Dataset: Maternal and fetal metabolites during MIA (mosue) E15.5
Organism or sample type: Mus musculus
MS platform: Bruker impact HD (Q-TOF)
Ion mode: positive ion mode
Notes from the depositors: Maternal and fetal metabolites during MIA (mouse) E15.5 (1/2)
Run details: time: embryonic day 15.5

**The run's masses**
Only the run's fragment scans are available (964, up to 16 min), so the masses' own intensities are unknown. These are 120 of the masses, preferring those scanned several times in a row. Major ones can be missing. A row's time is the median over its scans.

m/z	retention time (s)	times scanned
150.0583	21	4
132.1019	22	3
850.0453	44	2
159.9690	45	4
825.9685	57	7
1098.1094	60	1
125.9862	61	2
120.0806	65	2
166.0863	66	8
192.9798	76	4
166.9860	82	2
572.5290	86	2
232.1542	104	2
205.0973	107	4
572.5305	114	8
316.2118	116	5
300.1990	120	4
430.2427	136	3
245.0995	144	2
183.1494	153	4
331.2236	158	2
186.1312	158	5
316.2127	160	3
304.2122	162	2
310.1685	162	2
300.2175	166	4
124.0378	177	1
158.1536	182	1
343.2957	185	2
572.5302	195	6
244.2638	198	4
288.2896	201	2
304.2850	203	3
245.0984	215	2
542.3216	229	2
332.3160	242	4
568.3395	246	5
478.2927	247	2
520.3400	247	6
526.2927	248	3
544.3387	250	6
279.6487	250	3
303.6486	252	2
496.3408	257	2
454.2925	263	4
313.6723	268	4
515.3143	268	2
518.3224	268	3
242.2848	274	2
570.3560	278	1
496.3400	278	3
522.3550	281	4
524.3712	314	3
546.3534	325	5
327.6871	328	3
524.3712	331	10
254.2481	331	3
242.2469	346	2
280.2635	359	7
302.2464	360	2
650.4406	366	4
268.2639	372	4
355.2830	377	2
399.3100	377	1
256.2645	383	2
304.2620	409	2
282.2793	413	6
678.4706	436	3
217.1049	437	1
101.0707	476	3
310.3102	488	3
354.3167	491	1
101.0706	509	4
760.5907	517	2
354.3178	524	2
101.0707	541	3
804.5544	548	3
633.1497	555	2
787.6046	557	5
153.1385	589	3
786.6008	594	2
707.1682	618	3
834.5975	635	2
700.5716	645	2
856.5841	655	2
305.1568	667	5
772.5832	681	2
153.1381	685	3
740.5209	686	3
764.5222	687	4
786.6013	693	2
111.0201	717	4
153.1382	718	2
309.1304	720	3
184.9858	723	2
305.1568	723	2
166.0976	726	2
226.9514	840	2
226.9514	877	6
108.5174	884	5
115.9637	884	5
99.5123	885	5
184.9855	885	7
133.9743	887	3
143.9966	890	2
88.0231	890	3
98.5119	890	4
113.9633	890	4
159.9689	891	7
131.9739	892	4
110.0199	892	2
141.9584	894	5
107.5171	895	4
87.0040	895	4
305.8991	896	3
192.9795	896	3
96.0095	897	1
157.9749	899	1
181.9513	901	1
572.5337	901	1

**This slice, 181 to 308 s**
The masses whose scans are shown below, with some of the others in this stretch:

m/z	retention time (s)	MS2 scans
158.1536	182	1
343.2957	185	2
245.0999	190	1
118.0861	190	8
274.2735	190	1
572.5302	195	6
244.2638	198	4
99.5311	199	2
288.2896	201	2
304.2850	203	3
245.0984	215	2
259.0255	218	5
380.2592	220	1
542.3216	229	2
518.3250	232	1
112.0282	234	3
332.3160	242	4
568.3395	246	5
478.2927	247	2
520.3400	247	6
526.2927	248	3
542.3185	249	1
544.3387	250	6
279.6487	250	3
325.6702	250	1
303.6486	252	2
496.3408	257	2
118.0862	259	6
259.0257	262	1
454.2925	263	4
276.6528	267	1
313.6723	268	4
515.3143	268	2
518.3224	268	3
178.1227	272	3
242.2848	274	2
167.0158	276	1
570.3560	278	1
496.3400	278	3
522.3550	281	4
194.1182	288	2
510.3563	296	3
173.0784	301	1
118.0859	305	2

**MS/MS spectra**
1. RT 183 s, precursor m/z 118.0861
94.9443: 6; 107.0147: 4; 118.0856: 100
Tentative composition C5H12NO2+. A better scan would help confirm this.

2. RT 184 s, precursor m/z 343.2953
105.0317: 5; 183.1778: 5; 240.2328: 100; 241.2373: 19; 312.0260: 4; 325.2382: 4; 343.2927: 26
Ion formula C19H39N2O3+; adduct and structure open.
Peaks:
- m/z 240.2328 C15H30NO+
- m/z 343.2927 C19H39N2O3+ precursor

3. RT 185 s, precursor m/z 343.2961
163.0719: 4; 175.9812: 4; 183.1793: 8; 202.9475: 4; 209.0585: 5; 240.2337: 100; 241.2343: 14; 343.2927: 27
Ion formula C19H39N2O3+; adduct and structure open. A better scan would help confirm this.

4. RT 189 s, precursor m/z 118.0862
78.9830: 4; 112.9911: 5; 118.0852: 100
Tentative composition C5H12NO2+. A better scan would help confirm this.

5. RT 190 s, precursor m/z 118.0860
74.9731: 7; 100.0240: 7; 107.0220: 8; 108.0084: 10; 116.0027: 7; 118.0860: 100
Ion formula C5H12NO2+; adduct and structure open.

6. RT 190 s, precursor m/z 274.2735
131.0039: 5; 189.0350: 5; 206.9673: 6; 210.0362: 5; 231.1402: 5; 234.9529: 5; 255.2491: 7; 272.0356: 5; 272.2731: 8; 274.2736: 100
Tentative composition C16H36NO2+.

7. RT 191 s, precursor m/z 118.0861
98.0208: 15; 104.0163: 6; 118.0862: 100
Tentative composition C5H12NO2+.

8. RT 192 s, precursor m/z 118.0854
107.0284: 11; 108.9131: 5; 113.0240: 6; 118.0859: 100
Tentative composition C5H12NO2+. A better scan would help confirm this.

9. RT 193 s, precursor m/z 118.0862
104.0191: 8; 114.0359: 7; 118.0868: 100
Tentative composition C5H12NO2+. A better scan would help confirm this.

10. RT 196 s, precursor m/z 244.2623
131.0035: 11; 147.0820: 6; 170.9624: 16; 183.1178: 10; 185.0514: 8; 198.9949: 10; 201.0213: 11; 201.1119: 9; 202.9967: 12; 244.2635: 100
Tentative composition C15H34NO+. A better scan would help confirm this.

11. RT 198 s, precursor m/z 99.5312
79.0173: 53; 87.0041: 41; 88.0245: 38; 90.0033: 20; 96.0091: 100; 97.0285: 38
Unknown.

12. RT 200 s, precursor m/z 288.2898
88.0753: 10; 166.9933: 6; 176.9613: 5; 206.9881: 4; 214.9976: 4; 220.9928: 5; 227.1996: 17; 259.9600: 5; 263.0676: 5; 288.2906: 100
Tentative composition C17H38NO2+.

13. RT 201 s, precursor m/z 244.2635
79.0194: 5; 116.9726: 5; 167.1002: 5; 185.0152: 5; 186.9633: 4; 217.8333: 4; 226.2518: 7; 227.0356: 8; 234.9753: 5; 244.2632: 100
Tentative composition C15H34NO+. A better scan would help confirm this.

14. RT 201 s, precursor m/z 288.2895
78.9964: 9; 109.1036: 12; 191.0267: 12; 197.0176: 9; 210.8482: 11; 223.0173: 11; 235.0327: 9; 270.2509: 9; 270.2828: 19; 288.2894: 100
Tentative composition C17H38NO2+.

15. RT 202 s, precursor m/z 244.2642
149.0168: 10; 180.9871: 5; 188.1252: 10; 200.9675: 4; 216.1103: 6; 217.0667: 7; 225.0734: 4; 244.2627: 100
Tentative composition C15H34NO+. A better scan would help confirm this.

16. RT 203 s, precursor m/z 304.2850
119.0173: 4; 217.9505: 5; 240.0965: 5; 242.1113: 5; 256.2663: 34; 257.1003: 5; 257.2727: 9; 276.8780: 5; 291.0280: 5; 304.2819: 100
Tentative composition C17H38NO3+. A better scan would help confirm this.

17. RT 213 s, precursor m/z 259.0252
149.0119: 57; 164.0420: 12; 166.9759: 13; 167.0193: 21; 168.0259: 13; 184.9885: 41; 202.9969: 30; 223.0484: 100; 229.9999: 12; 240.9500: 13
Likely metal adduct ion.

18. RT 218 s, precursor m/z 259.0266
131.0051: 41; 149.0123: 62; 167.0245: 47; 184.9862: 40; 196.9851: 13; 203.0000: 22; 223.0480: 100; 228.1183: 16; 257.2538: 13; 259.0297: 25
Likely metal adduct ion.

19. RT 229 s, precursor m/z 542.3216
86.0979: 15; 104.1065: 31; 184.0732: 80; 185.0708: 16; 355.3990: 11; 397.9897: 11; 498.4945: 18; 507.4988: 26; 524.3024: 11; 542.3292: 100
[M+H]+ of LPC 20:5, C28H48NO7P (rule-based lipid annotation). The chain is known only by its carbons and double bonds.
Peaks:
- m/z 104.1065 C5H14NO+
- m/z 184.0732 C5H15NO4P+

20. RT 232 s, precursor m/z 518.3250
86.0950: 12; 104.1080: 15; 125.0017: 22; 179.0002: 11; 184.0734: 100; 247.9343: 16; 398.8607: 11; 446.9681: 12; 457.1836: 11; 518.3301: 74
Level 3: LPC 18:3 | C26H48NO7P | [M+H]+.
Peaks:
- m/z 86.0950 C5H12N+
- m/z 184.0734 C5H15NO4P+

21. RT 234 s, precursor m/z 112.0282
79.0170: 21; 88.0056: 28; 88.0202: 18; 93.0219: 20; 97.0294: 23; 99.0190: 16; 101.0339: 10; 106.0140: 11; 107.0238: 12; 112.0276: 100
Unassigned.

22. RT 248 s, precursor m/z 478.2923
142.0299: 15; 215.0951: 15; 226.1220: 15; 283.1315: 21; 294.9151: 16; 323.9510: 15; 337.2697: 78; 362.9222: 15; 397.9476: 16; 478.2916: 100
Lipid: LPE 18:2 (C23H44NO7P, [M+H]+).
Peaks:
- m/z 226.1220 C15H16NO+
- m/z 478.2916 C23H45NO7P+ precursor

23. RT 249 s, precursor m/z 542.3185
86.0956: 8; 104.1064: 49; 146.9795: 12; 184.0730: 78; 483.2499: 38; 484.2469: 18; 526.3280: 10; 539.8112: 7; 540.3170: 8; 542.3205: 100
Ion formula C26H50NNaO7P+; adduct and structure open.
Peaks:
- m/z 86.0956 C5H12N+
- m/z 104.1064 C5H14NO+
- m/z 542.3205 C26H50NNaO7P+ precursor

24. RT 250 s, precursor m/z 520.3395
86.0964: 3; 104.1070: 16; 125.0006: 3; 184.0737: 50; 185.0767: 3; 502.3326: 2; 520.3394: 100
Fragments are those of a lysophosphatidylcholine. Mass fits LPC 18:2, C26H50NO7P, as [M+H]+.
Peaks:
- m/z 86.0964 C5H12N+
- m/z 104.1070 C5H14NO+
- m/z 520.3394 C26H51NO7P+ precursor

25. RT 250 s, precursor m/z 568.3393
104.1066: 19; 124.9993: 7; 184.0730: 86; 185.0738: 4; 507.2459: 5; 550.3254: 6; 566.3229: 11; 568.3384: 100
lysophosphatidylcholine; LPC 22:6; C30H50NO7P; [M+H]+.
Peaks:
- m/z 104.1066 C5H14NO+
- m/z 124.9993 C2H6O4P+
- m/z 184.0730 C5H15NO4P+
- m/z 550.3254 C30H49NO6P+ (loss of H2O)
- m/z 568.3384 C30H51NO7P+ precursor

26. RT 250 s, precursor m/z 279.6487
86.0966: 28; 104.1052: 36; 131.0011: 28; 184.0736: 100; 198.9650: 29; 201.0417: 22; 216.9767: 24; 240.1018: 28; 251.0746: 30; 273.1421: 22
No annotation.

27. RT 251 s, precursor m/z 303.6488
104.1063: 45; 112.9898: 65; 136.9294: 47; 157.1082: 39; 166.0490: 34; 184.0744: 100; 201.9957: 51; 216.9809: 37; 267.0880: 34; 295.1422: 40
Not annotated.

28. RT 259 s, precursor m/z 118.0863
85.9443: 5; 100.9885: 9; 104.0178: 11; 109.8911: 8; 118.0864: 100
Ion formula C5H12NO2+; adduct and structure open.

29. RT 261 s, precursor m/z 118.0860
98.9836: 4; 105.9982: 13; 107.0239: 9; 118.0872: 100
Tentative composition C5H12NO2+.

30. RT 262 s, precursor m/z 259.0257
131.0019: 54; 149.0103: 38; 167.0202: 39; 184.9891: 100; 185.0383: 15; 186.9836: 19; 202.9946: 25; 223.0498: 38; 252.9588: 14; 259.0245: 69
Likely metal adduct ion.

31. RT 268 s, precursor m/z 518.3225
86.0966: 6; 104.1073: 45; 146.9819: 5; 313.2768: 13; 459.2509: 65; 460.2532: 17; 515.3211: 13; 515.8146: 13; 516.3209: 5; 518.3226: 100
Ion formula C24H50NNaO7P+; adduct and structure open. A better scan would help confirm this.

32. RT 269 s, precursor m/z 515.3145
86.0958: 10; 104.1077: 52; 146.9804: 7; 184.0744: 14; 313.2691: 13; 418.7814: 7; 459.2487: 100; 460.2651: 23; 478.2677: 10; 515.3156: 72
Precursor loses C4H8 to 459.2487.

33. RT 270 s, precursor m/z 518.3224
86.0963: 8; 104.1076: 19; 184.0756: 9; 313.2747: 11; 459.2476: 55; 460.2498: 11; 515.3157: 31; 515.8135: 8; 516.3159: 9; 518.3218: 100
Probably LPC 16:0, C24H50NO7P, as [M+Na]+.
Peaks:
- m/z 86.0963 C5H12N+
- m/z 104.1076 C5H14NO+
- m/z 184.0756 C12H10NO+
- m/z 459.2476 C21H41NaO7P+ (loss of C3H9N)
- m/z 518.3218 C24H50NNaO7P+ precursor

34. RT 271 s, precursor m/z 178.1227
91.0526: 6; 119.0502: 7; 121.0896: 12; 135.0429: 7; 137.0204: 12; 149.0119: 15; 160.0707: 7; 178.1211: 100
Tentative composition C11H16NO+. A better scan would help confirm this.

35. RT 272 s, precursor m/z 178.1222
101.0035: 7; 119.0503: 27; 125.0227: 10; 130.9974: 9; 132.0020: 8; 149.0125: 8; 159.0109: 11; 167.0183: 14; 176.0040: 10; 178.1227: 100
Tentative composition C11H16NO+.

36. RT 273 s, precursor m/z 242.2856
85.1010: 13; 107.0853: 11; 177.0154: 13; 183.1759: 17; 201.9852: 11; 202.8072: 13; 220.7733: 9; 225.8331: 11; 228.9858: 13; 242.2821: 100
Tentative composition C16H36N+. A better scan would help confirm this.

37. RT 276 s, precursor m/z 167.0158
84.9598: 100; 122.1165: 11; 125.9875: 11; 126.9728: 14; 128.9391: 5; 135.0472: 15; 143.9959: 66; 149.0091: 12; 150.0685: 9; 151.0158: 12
Probably not a sample metabolite as such: manganese adduct ion, MnC6H10NO+.

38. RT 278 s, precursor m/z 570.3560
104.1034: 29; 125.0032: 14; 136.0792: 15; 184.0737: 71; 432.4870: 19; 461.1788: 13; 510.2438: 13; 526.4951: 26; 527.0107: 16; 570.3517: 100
A weak lead: LPC 22:5, C30H52NO7P, [M+H]+.

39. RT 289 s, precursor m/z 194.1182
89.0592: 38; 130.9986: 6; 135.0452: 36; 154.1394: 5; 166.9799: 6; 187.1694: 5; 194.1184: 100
Precursor loses C3H9N to 135.0452.

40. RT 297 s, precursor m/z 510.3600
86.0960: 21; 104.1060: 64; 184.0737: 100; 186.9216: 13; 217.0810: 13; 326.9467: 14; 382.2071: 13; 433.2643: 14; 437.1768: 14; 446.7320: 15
No confident match or formula.

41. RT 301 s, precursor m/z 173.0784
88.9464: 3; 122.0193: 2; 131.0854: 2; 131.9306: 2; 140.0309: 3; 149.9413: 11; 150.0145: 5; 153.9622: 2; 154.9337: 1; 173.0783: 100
Tentative composition C6H14NaO4+. This spectrum alone may not be enough to confirm it.

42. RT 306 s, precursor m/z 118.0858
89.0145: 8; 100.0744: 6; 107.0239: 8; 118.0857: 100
Ion formula C5H12NO2+; adduct and structure open.

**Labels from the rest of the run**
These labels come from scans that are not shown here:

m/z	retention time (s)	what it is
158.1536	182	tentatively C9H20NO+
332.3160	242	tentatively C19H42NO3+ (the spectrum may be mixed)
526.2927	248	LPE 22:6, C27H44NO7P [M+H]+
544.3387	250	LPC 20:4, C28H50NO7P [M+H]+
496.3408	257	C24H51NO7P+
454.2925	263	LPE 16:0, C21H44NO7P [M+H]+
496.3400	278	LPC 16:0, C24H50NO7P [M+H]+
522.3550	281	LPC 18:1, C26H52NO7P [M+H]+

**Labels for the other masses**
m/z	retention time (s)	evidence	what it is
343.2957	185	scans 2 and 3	C19H39N2O3+
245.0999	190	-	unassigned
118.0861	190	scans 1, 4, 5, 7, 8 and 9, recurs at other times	tentatively C5H12NO2+ (perhaps background, or a peak's tail)
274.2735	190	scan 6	tentatively C16H36NO2+
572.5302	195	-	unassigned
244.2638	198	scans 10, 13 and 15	tentatively C15H34NO+
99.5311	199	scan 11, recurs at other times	unassigned (perhaps background, or a peak's tail)
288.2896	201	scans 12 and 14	tentatively C17H38NO2+
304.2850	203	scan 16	tentatively C17H38NO3+
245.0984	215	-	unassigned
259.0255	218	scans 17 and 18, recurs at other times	probably a metal adduct ion (perhaps background, or a peak's tail)
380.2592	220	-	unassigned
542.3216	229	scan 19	LPC 20:5, C28H48NO7P [M+H]+
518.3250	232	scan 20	LPC 18:3, C26H48NO7P [M+H]+
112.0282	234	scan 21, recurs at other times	unassigned (perhaps background, or a peak's tail)
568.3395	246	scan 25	LPC 22:6, C30H50NO7P [M+H]+
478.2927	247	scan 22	LPE 18:2, C23H44NO7P [M+H]+
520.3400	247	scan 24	LPC 18:2, C26H50NO7P [M+H]+
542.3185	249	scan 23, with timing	probably [M+Na]+ of the molecule that gives 520.3400 (LPC 18:2)
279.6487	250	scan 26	unassigned
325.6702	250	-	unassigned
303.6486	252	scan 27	unassigned
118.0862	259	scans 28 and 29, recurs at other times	probably C5H12NO2+ (perhaps background, or a peak's tail)
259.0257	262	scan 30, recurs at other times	probably a metal adduct ion (perhaps background, or a peak's tail)
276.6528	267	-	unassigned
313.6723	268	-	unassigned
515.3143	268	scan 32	unassigned
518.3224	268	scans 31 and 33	likely LPC 16:0, C24H50NO7P [M+Na]+
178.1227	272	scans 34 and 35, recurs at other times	tentatively C11H16NO+ (perhaps background, or a peak's tail)
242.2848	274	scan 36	tentatively C16H36N+
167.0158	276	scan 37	probably a manganese adduct ion
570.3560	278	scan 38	tentatively LPC 22:5, C30H52NO7P [M+H]+
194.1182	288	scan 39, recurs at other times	unassigned (perhaps background, or a peak's tail)
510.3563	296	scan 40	unassigned
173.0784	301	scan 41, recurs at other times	tentatively C6H14NaO4+ (perhaps background, or a peak's tail)
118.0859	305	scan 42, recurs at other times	probably C5H12NO2+ (perhaps background, or a peak's tail)

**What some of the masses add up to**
- At 247 s, 2 masses probably come from one molecule, LPC 18:2 (C26H50NO7P): 520.3400 [M+H]+ and 542.3185 [M+Na]+.